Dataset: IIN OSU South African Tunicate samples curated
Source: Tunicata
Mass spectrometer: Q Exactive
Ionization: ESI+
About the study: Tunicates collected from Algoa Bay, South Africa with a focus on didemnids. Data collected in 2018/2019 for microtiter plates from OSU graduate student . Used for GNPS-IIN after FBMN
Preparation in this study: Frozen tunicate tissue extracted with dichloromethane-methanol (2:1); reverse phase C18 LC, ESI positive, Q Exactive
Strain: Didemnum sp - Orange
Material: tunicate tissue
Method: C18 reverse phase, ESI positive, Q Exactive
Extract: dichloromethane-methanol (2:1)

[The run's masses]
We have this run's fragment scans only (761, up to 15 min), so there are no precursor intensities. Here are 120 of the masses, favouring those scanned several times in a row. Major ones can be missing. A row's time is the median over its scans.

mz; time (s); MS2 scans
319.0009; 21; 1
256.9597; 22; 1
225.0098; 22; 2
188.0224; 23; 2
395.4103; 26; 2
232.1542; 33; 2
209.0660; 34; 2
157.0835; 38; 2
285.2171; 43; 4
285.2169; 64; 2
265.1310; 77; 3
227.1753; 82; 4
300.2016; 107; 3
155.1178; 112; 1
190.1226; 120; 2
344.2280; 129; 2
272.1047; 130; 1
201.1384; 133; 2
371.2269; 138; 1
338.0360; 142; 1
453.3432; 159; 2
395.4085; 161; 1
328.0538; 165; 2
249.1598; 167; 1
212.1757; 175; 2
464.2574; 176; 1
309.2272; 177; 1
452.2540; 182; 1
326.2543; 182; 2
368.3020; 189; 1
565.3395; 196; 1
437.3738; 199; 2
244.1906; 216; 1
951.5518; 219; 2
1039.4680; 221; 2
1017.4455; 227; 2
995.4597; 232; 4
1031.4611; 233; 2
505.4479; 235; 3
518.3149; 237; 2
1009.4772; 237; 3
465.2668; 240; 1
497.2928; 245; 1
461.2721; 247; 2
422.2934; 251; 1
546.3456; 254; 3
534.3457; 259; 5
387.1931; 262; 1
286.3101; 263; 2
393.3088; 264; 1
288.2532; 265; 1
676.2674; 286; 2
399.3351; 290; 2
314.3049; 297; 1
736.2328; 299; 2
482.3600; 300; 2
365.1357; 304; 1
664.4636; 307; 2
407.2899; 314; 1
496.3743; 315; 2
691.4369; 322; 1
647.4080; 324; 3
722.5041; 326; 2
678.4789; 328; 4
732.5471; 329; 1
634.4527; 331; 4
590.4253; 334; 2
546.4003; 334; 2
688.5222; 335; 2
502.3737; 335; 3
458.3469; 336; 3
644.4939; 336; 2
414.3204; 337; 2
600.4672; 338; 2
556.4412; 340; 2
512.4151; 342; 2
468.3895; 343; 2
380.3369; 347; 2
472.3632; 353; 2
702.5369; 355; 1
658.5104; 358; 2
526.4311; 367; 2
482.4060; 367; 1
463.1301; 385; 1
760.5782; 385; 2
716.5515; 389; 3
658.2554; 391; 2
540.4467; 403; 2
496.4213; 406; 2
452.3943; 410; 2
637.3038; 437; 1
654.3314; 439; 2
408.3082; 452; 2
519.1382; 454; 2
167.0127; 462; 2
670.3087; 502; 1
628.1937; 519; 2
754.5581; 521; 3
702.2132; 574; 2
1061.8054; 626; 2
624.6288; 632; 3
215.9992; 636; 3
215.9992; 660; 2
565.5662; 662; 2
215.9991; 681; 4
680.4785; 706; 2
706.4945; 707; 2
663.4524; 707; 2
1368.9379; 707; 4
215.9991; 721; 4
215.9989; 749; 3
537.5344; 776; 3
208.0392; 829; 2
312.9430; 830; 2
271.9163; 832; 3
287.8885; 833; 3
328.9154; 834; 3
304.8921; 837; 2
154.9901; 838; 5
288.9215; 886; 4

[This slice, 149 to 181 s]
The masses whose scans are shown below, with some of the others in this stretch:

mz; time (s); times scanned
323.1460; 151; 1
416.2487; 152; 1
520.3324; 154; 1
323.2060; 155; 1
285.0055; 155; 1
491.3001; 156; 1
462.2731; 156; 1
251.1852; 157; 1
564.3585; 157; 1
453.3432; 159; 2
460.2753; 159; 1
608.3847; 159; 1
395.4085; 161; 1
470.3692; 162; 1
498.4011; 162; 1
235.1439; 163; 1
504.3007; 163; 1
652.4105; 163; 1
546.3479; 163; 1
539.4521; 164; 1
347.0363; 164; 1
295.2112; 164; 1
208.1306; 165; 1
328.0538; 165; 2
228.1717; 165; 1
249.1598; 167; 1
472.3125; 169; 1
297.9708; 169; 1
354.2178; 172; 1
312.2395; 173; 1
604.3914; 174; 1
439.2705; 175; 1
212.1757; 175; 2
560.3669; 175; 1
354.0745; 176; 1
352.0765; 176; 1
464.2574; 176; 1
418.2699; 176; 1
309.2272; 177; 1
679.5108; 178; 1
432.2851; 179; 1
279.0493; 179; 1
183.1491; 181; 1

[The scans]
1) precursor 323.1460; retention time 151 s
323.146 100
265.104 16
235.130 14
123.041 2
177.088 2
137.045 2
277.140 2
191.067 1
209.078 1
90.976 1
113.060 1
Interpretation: Likely formula C15H24O6 ([M+Na]+, ion C15H24NaO6+).
Peak formulas, by exact mass:
  323.146 C15H24NaO6+ precursor
  277.140 C14H22NaO4+ (CH2O2 lost)
  265.104 C12H18NaO5+ (C3H6O lost)
  235.130 C12H20NaO3+ (C3H4O3 lost)
  209.078 C9H14NaO4+ (C6H10O2 lost)
  191.067 C9H12NaO3+ (C6H12O3 lost)
  177.088 C9H14NaO2+ (C6H10O4 lost)
  123.041 C5H8NaO2+
  113.060 C6H9O2+

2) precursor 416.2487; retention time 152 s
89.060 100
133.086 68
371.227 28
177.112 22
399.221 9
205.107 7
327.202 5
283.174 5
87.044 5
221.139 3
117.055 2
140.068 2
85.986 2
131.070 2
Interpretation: Likely formula C17H34O10 ([M+NH4]+, ion C17H38NO10+).
Candidates for C17H34O10 [M+NH4]+, with the chance of each:
  O=COCCOCCOCCOCCOCCOCCOCCOCCO (in silico): 0.20
  none of these: 0.80
Peak formulas, by exact mass:
  399.221 C17H35O10+ (NH3 lost)
  371.227 C16H35O9+ (CH3NO lost)
  327.202 C14H31O8+ (C3H7NO2 lost)
  283.174 C12H27O7+ (C5H11NO3 lost)
  205.107 C9H17O5+
  177.112 C8H17O4+
  133.086 C6H13O3+
  89.060 C4H9O2+
  87.044 C4H7O2+

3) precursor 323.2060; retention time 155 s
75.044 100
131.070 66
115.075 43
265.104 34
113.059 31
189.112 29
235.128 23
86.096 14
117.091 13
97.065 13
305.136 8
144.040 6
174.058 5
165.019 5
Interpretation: Fragments with one fitting formula: 131.070 C6H11O3+, 117.091 C6H13O2+, 115.075 C6H11O2+, 113.059 C6H9O2+, 97.065 C6H9O+, 86.096 C5H12N+, 75.044 C3H7O2+.

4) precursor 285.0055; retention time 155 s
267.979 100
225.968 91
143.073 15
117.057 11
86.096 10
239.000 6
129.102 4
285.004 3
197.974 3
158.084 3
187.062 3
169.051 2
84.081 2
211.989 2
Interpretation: Mass differences fit NH3 to 267.979.

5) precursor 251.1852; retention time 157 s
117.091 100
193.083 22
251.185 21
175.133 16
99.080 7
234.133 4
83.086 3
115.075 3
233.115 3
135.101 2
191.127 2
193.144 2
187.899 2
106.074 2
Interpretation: Likely formula C12H26O5 ([M+H]+, ion C12H27O5+). Likely class: Organooxygen compounds.
Candidates for C12H26O5 [M+H]+, with the chance of each:
  Tetrapropylene glycol, CC(O)COC(C)COC(C)COC(C)CO: 0.45
  CC(O)COC(C)COCC(C)OCC(C)O: 0.08
  CC(O)COCC(C)OC(C)COCC(C)O: 0.07
  1-[2-[2-(2-hydroxypropoxy)propoxy]propoxy]propan-2-ol, CC(O)COCC(C)OCC(C)OCC(C)O: 0.05
  CC(CO)OC(C)COCC(C)OC(C)CO (in silico): 0.03
  none of these: 0.32
Peak formulas, by exact mass:
  251.185 C12H27O5+ precursor
  175.133 C9H19O3+ (C3H8O2 lost)
  117.091 C6H13O2+ (C6H14O3 lost)
  99.080 C6H11O+

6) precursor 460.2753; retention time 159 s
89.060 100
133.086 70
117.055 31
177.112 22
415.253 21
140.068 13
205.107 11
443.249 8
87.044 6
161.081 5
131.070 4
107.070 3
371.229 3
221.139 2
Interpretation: Likely formula C19H38O11 ([M+NH4]+, ion C19H42NO11+). Likely class: Carboxylic acids and derivatives.
Candidates for C19H38O11 [M+NH4]+, with the chance of each:
  O=COCCOCCOCCOCCOCCOCCOCCOCCOCCO (in silico): 0.18
  O=C(O)CCOCCOCCOCCOCCOCCOCCOCCOCCO: 0.12
  none of these: 0.70
Peak formulas, by exact mass:
  443.249 C19H39O11+ (NH3 lost)
  415.253 C18H39O10+ (CH3NO lost)
  205.107 C9H17O5+
  177.112 C8H17O4+
  161.081 C7H13O4+
  133.086 C6H13O3+
  131.070 C6H11O3+
  117.055 C5H9O3+
  89.060 C4H9O2+
  87.044 C4H7O2+

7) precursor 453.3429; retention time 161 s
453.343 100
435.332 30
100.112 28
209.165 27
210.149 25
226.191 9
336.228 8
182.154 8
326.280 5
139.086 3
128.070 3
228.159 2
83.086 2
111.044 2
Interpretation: The ion is C24H45N4O4+. Likely class: Lactams.
Peak formulas, by exact mass:
  453.343 C24H45N4O4+ precursor
  435.332 C24H43N4O3+ (H2O lost)
  336.228 C18H30N3O3+ (C6H15NO lost)
  326.280 C18H36N3O2+ (C6H9NO2 lost)
  228.159 C12H22NO3+
  226.191 C12H24N3O+
  210.149 C12H20NO2+
  209.165 C12H21N2O+
  182.154 C11H20NO+
  139.086 C7H11N2O+
  128.070 C6H10NO2+
  111.044 C6H7O2+
  100.112 C6H14N+
  83.086 C6H11+

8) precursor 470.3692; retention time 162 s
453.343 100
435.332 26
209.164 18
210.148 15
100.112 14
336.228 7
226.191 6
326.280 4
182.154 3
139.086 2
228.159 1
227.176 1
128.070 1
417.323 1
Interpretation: [M+NH4]+ of C24H44N4O4; best candidate, uncertain: O=C1CCCCC(=O)NCCCCCCNC(=O)CCCCC(=O)NCCCCCCN1. Likely class: Lactams.
Candidates for C24H44N4O4 [M+NH4]+, with the chance of each:
  O=C1CCCCC(=O)NCCCCCCNC(=O)CCCCC(=O)NCCCCCCN1: 0.68
  none of these: 0.32
Peak formulas, by exact mass:
  453.343 C24H45N4O4+ (NH3 lost)
  435.332 C24H43N4O3+ (H2O + NH3 lost)
  326.280 C18H36N3O2+ (C6H12N2O2 lost)
  226.191 C12H24N3O+
  210.148 C12H20NO2+
  209.164 C12H21N2O+
  100.112 C6H14N+

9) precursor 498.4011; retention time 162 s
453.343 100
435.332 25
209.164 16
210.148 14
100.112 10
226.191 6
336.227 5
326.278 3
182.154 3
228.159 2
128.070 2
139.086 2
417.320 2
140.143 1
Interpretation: Mass differences fit C2H7N to 453.343. Fragments with one fitting formula: 100.112 C6H14N+.

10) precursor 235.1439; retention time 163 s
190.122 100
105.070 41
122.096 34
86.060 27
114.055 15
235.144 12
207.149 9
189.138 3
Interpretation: Likely formula C13H18N2O2 ([M+H]+, ion C13H19N2O2+). Likely class: Carboxylic acids and derivatives.
Candidates for C13H18N2O2 [M+H]+, with the chance of each:
  O=CNCCCC(=O)NCCc1ccccc1 (in silico): 0.17
  none of these: 0.83
Peak formulas, by exact mass:
  235.144 C13H19N2O2+ precursor
  207.149 C12H19N2O+ (CO lost)
  190.122 C12H16NO+ (CH3NO lost)
  122.096 C8H12N+ (C5H7NO2 lost)
  114.055 C5H8NO2+ (C8H11N lost)
  105.070 C8H9+ (C5H10N2O2 lost)
  86.060 C4H8NO+ (C9H11NO lost)

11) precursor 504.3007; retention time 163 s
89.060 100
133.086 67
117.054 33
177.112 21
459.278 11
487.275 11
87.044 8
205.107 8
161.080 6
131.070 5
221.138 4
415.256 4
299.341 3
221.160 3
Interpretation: Likely formula C21H42O12 ([M+NH4]+, ion C21H46NO12+). Likely class: Carboxylic acids and derivatives.
Candidates for C21H42O12 [M+NH4]+, with the chance of each:
  O=C(O)CCOCCOCCOCCOCCOCCOCCOCCOCCOCCO: 0.15
  COC(=O)COCCOCCOCCOCCOCCOCCOCCOCCOCCO: 0.07
  none of these: 0.78
Peak formulas, by exact mass:
  487.275 C21H43O12+ (NH3 lost)
  459.278 C20H43O11+ (CH3NO lost)
  205.107 C9H17O5+
  177.112 C8H17O4+
  161.080 C7H13O4+
  133.086 C6H13O3+
  131.070 C6H11O3+
  117.054 C5H9O3+
  89.060 C4H9O2+
  87.044 C4H7O2+

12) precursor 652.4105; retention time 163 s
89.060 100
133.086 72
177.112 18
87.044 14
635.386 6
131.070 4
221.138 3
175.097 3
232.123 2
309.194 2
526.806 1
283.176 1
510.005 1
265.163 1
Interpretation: Level 3: C28H58O15 | [M+NH4]+ | HO-PEG14-OH or isomer | OCCOCCOCCOCCOCCOCCOCCOCCOCCOCCOCCOCCOCCOCCO.
Peak formulas, by exact mass:
  635.386 C28H59O15+ (NH3 lost)
  221.138 C10H21O5+
  177.112 C8H17O4+
  175.097 C8H15O4+
  133.086 C6H13O3+
  131.070 C6H11O3+
  89.060 C4H9O2+
  87.044 C4H7O2+

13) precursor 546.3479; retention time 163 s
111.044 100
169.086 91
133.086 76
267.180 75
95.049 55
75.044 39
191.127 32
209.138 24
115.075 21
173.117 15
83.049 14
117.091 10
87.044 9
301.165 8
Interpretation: Best ion formula, uncertain: C24H52NO12+. Another ion of the same compound would help confirm this.
Peak formulas, by exact mass:
  267.180 C12H27O6+
  209.138 C9H21O5+
  191.127 C9H19O4+
  173.117 C9H17O3+
  169.086 C9H13O3+
  133.086 C6H13O3+
  117.091 C6H13O2+
  115.075 C6H11O2+
  111.044 C6H7O2+
  95.049 C6H7O+
  87.044 C4H7O2+
  83.049 C5H7O+
  75.044 C3H7O2+

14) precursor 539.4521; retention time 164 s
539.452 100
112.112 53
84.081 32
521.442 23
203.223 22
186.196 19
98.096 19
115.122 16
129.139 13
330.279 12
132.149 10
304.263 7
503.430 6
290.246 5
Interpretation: Likely formula C30H58N4O4 ([M+H]+, ion C30H59N4O4+).
Peak formulas, by exact mass:
  539.452 C30H59N4O4+ precursor
  521.442 C30H57N4O3+ (H2O lost)
  503.430 C30H55N4O2+ (2 H2O lost)
  304.263 C20H34NO+
  203.223 C10H27N4+
  186.196 C10H24N3+
  132.149 C6H18N3+
  129.139 C7H17N2+
  115.122 C6H15N2+
  112.112 C7H14N+
  98.096 C6H12N+
  84.081 C5H10N+

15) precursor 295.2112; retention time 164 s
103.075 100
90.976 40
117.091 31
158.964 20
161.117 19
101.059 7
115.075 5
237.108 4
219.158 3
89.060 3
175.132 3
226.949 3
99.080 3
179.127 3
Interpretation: Likely formula C14H30O6 ([M+H]+, ion C14H31O6+).
Candidates for C14H30O6 [M+H]+, with the chance of each:
  CC(O)COC(C)COC(C)COC(C)COCCO (in silico): 0.07
  OCCCOCCCOCCCOCCCOCCO (in silico): 0.06
  none of these: 0.87
Peak formulas, by exact mass:
  161.117 C8H17O3+ (C6H14O3 lost)
  117.091 C6H13O2+ (C8H18O4 lost)
  115.075 C6H11O2+
  103.075 C5H11O2+ (C9H20O4 lost)
  101.059 C5H9O2+

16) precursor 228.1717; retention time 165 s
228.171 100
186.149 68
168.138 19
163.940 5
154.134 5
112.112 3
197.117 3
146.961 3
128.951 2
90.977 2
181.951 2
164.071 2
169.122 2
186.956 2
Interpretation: Best ion formula, uncertain: C11H22N3O2+.
Peak formulas, by exact mass:
  228.171 C11H22N3O2+ precursor
  186.149 C10H20NO2+ (CH2N2 lost)
  168.138 C10H18NO+ (CH4N2O lost)
  154.134 C8H16N3+ (C3H6O2 lost)
  112.112 C7H14N+ (C4H8N2O2 lost)

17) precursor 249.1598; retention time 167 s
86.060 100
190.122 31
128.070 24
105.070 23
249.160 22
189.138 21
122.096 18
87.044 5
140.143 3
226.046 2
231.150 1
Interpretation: Likely 4-acetamido-N-(2-phenylethyl)butanamide, CC(=O)NCCCC(=O)NCCc1ccccc1 (C14H20N2O2, [M+H]+). Likely class: Carboxylic acids and derivatives.
Candidates for C14H20N2O2 [M+H]+, with the chance of each:
  4-acetamido-N-(2-phenylethyl)butanamide, CC(=O)NCCCC(=O)NCCc1ccccc1: 0.82
  none of these: 0.18
Peak formulas, by exact mass:
  249.160 C14H21N2O2+ precursor
  190.122 C12H16NO+ (piece *CCCC(=O)NCCc1ccccc1)
  189.138 C12H17N2+ (C2H4O2 lost)
  128.070 C6H10NO2+ (piece *C(=O)CCCNC(C)=O)
  122.096 C8H12N+ (piece *NCCc1ccccc1)
  105.070 C8H9+ (piece *CCc1ccccc1)
  87.044 C4H7O2+ (C10H14N2 lost)
  86.060 C4H8NO+ (piece *CCNC(C)=O)

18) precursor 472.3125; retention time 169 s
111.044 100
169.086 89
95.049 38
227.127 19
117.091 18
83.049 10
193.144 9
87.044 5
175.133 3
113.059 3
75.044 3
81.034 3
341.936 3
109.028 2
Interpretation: Fragments with one fitting formula: 117.091 C6H13O2+, 111.044 C6H7O2+, 95.049 C6H7O+, 87.044 C4H7O2+, 83.049 C5H7O+. Candidate ion formulas, none certain: C21H46NO10+, score 0.15.

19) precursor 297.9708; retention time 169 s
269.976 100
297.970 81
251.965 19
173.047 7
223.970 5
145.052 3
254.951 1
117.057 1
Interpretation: Likely formula C11H8BrNO4 ([M+H]+, ion C11H9BrNO4+). Likely class: Quinolines and derivatives.
Candidates for C11H8BrNO4 [M+H]+, with the chance of each:
  5-bromo-8-methoxy-4-oxo-1H-quinoline-2-carboxylic acid, COc1ccc(Br)c2c(=O)cc(C(=O)O)[nH]c12: 0.33
  8-bromo-5-methoxy-4-oxo-1H-quinoline-2-carboxylic acid, COc1ccc(Br)c2[nH]c(C(=O)O)cc(=O)c12: 0.13
  6-bromo-4-hydroxy-8-methoxyquinoline-2-carboxylic acid, COc1cc(Br)cc2c(=O)cc(C(=O)O)[nH]c12: 0.09
  8-bromo-6-methoxy-4-oxo-1H-quinoline-2-carboxylic acid, COc1cc(Br)c2[nH]c(C(=O)O)cc(=O)c2c1: 0.05
  Cc1ccc(O)c2[nH]c(C(=O)O)c(Br)c(=O)c12: 0.04
  none of these: 0.36
Peak formulas, by exact mass:
  297.970 C11H9BrNO4+ precursor
  269.976 C10H9BrNO3+ (CO lost)
  251.965 C10H7BrNO2+ (CH2O2 lost)
  223.970 C9H7BrNO+ (C2H2O3 lost)

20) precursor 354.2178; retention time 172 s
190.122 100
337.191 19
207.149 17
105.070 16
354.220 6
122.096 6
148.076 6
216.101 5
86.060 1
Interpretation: Likely formula C21H27N3O2 ([M+H]+, ion C21H28N3O2+).
Peak formulas, by exact mass:
  354.220 C21H28N3O2+ precursor
  337.191 C21H25N2O2+ (NH3 lost)
  216.101 C13H14NO2+ (C8H14N2 lost)
  207.149 C12H19N2O+ (C9H9NO lost)
  190.122 C12H16NO+ (C9H12N2O lost)
  148.076 C9H10NO+
  122.096 C8H12N+
  105.070 C8H9+

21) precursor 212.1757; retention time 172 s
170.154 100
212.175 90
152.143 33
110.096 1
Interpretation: Likely formula C11H21N3O ([M+H]+, ion C11H22N3O+).
Peak formulas, by exact mass:
  212.175 C11H22N3O+ precursor
  170.154 C10H20NO+ (CH2N2 lost)
  152.143 C10H18N+ (CH4N2O lost)

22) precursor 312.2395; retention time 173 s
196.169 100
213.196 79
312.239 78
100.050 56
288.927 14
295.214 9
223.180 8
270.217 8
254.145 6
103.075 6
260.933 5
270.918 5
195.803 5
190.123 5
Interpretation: Candidate ion formulas, none certain: C15H30N5O2+, score 0.70. Top candidate: [M+H]+ of C15H29N5O2. Assuming C15H30N5O2+: assigned product ions: 270.217 C14H28N3O2+, 223.180 C13H23N2O+, 213.196 C12H25N2O+, 196.169 C12H22NO+, 190.123 C12H16NO+, 103.075 C5H11O2+, 100.050 C3H6N3O+.

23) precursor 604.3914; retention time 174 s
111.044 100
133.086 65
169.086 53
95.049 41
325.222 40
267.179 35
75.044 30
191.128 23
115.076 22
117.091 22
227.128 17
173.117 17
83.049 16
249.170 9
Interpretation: Fragments with one fitting formula: 173.117 C9H17O3+, 133.086 C6H13O3+, 117.091 C6H13O2+, 115.076 C6H11O2+, 111.044 C6H7O2+, 95.049 C6H7O+, 83.049 C5H7O+, 75.044 C3H7O2+. Commonly read as 133.086 (polyethylene glycol unit), though other structures fit.

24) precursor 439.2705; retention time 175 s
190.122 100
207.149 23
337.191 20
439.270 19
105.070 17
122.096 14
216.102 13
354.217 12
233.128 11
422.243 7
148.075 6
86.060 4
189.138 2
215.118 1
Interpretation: Likely formula C25H34N4O3 ([M+H]+, ion C25H35N4O3+).
Candidates for C25H34N4O3 [M+H]+, with the chance of each:
  NCCCC(=O)NC(Cc1ccccc1)C(=O)NCCCC(=O)NCCc1ccccc1 (in silico): 0.12
  none of these: 0.88
Peak formulas, by exact mass:
  439.270 C25H35N4O3+ precursor
  422.243 C25H32N3O3+ (NH3 lost)
  354.217 C21H28N3O2+ (C4H7NO lost)
  337.191 C21H25N2O2+ (C4H10N2O lost)
  233.128 C13H17N2O2+
  216.102 C13H14NO2+
  207.149 C12H19N2O+
  190.122 C12H16NO+
  148.075 C9H10NO+
  122.096 C8H12N+
  105.070 C8H9+
  86.060 C4H8NO+

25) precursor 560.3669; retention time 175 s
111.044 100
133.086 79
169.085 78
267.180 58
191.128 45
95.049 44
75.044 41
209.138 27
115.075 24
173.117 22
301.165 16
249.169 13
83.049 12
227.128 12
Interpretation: Fragments with one fitting formula: 173.117 C9H17O3+, 133.086 C6H13O3+, 115.075 C6H11O2+, 111.044 C6H7O2+, 95.049 C6H7O+, 83.049 C5H7O+, 75.044 C3H7O2+. Commonly read as 133.086 (polyethylene glycol unit), though other structures fit. Candidate ion formulas, none certain: C29H51N3NaO6+, score 0.15.

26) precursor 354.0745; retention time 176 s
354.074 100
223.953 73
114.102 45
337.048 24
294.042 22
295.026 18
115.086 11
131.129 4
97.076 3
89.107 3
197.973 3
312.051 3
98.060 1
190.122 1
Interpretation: Mass differences fit NH3 to 337.048. Fragments with one fitting formula: 115.086 C5H11N2O+, 114.102 C5H12N3+.

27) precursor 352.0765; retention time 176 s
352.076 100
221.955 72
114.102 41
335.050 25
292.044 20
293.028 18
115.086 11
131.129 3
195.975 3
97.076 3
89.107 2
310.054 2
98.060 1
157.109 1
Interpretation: Likely formula C14H18BrN5O ([M+H]+, ion C14H19BrN5O+). Likely class: Indoles and derivatives.
Candidates for C14H18BrN5O [M+H]+, with the chance of each:
  N=C(N)NCCCCNC(=O)c1c[nH]c2cc(Br)ccc12 (in silico): 0.24
  none of these: 0.76
Peak formulas, by exact mass:
  352.076 C14H19BrN5O+ precursor
  335.050 C14H16BrN4O+ (NH3 lost)
  293.028 C13H14BrN2O+ (CH5N3 lost)
  292.044 C13H15BrN3+ (CH4N2O lost)
  221.955 C9H5BrNO+ (C5H14N4 lost)
  195.975 C8H7BrN+ (C6H12N4O lost)
  131.129 C5H15N4+
  115.086 C5H11N2O+
  114.102 C5H12N3+
  97.076 C5H9N2+

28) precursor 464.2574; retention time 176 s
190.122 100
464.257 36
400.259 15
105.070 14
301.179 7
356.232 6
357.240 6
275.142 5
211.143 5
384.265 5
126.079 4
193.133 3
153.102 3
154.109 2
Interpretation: Candidate ion formulas, none certain: C24H38N3O4S+, score 0.57. Top candidate: [M+H]+ of C24H37N3O4S. Assuming C24H38N3O4S+: fragment formulas: 400.259 C23H34N3O3+, 384.265 C23H34N3O2+, 356.232 C21H30N3O2+, 301.179 C19H25O3+, 275.142 C12H23N2O3S+, 211.143 C11H19N2O2+, 190.122 C12H16NO+, 105.070 C8H9+.

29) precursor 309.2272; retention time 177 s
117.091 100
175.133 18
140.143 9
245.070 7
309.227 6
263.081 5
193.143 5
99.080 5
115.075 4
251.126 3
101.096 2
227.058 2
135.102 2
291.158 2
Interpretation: Likely formula C15H32O6 ([M+H]+, ion C15H33O6+). Likely class: Organooxygen compounds.
Candidates for C15H32O6 [M+H]+, with the chance of each:
  PPG (5), CC(O)COC(C)COC(C)COC(C)COC(C)CO: 0.20
  OCCCOCCCOCCCOCCCOCCCO: 0.10
  CC(O)COCC(C)OC(C)COCC(C)OC(C)CO: 0.08
  CC(O)COC(C)COCC(C)OCC(C)OCC(C)O: 0.05
  CC(O)COCC(C)OCC(C)OCC(C)OCC(C)O (in silico): 0.03
  none of these: 0.54
Peak formulas, by exact mass:
  309.227 C15H33O6+ precursor
  193.143 C9H21O4+ (C6H12O2 lost)
  175.133 C9H19O3+ (C6H14O3 lost)
  117.091 C6H13O2+ (C9H20O4 lost)
  115.075 C6H11O2+
  99.080 C6H11O+

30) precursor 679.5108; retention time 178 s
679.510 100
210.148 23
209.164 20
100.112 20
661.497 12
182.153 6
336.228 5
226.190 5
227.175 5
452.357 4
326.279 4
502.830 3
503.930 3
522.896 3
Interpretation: Tentatively O=C1CCCCC(=O)NCCCCCCNC(=O)CCCCC(=O)NCCCCCCNC(=O)CCCCC(=O)NCCCCCCN1 or a related isomer (C36H66N6O6, [M+H]+). Likely class: Lactams.
Candidates for C36H66N6O6 [M+H]+, with the chance of each:
  O=C1CCCCC(=O)NCCCCCCNC(=O)CCCCC(=O)NCCCCCCNC(=O)CCCCC(=O)NCCCCCCN1: 0.35
  none of these: 0.65
Peak formulas, by exact mass:
  679.510 C36H67N6O6+ precursor
  336.228 C18H30N3O3+
  326.279 C18H36N3O2+
  227.175 C12H23N2O2+
  210.148 C12H20NO2+
  209.164 C12H21N2O+
  182.153 C11H20NO+
  100.112 C6H14N+

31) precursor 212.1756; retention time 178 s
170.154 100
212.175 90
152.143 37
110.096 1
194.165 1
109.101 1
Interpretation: Likely formula C11H21N3O ([M+H]+, ion C11H22N3O+).
Peak formulas, by exact mass:
  212.175 C11H22N3O+ precursor
  170.154 C10H20NO+ (CH2N2 lost)
  152.143 C10H18N+ (CH4N2O lost)

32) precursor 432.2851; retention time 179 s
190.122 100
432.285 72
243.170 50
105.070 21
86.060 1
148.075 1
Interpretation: The ion is C24H38N3O4+.
Peak formulas, by exact mass:
  432.285 C24H38N3O4+ precursor
  243.170 C12H23N2O3+ (C12H15NO lost)
  190.122 C12H16NO+
  105.070 C8H9+

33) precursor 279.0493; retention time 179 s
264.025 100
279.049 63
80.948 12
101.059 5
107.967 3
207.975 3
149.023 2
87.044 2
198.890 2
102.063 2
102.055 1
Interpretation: Candidate ion formulas, none certain: C13H11O7+, score 0.87. Top candidate: [M+H]+ of C13H10O7.

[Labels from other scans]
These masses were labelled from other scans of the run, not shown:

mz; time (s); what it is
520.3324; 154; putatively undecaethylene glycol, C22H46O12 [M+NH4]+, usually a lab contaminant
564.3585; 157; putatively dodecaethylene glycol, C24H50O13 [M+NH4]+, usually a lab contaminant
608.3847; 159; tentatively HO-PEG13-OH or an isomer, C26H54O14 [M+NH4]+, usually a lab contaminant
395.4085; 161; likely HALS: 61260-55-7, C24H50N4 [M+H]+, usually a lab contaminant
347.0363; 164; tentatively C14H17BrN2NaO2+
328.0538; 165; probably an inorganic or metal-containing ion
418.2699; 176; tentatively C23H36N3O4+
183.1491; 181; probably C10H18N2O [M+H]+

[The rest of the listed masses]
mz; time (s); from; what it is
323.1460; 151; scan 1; probably C15H24O6 [M+Na]+
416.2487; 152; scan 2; probably C17H34O10 [M+NH4]+, in a PEG-type series, so probably a contaminant
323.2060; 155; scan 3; not assigned
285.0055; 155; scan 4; not assigned
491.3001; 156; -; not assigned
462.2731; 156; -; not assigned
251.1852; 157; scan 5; probably C12H26O5 [M+H]+
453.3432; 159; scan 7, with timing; probably [M+H]+ of the molecule that gives 470.3692 (tentatively O=C1CCCCC(=O)NCCCCCCNC(=O)CCCCC(=O)NCCCCCCN1), usually a lab contaminant
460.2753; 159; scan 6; probably C19H38O11 [M+NH4]+, in a PEG-type series, so probably a contaminant
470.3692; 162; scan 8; tentatively O=C1CCCCC(=O)NCCCCCCNC(=O)CCCCC(=O)NCCCCCCN1, C24H44N4O4 [M+NH4]+, usually a lab contaminant
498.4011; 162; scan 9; not assigned
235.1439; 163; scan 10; probably C13H18N2O2 [M+H]+
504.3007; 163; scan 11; probably C21H42O12 [M+NH4]+, in a PEG-type series, so probably a contaminant
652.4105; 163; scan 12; tentatively HO-PEG14-OH or an isomer, C28H58O15 [M+NH4]+, usually a lab contaminant
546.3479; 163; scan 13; tentatively C24H52NO12+
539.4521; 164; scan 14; probably C30H58N4O4 [M+H]+
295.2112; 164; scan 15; probably C14H30O6 [M+H]+
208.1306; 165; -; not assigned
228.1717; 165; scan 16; tentatively C11H22N3O2+
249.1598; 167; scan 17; likely 4-acetamido-N-(2-phenylethyl)butanamide, C14H20N2O2 [M+H]+
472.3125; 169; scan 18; not assigned
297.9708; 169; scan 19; probably C11H8BrNO4 [M+H]+
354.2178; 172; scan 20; probably C21H27N3O2 [M+H]+
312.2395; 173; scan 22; not assigned
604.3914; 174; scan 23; not assigned
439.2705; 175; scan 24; probably C25H34N4O3 [M+H]+
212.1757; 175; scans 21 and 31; probably C11H21N3O [M+H]+
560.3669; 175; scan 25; not assigned
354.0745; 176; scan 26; not assigned
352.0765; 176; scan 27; probably C14H18BrN5O [M+H]+
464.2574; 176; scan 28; not assigned
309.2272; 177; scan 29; probably C15H32O6 [M+H]+
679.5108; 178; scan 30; tentatively O=C1CCCCC(=O)NCCCCCCNC(=O)CCCCC(=O)NCCCCCCNC(=O)CCCCC(=O)NCCCCCCN1 or an isomer, C36H66N6O6 [M+H]+, usually a lab contaminant
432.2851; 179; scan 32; C24H38N3O4+
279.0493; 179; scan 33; not assigned

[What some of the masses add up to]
- At 162 s, 2 masses probably come from one molecule, tentatively O=C1CCCCC(=O)NCCCCCCNC(=O)CCCCC(=O)NCCCCCCN1 (C24H44N4O4), usually a lab contaminant: 470.3692 [M+NH4]+ and 453.3432 [M+H]+.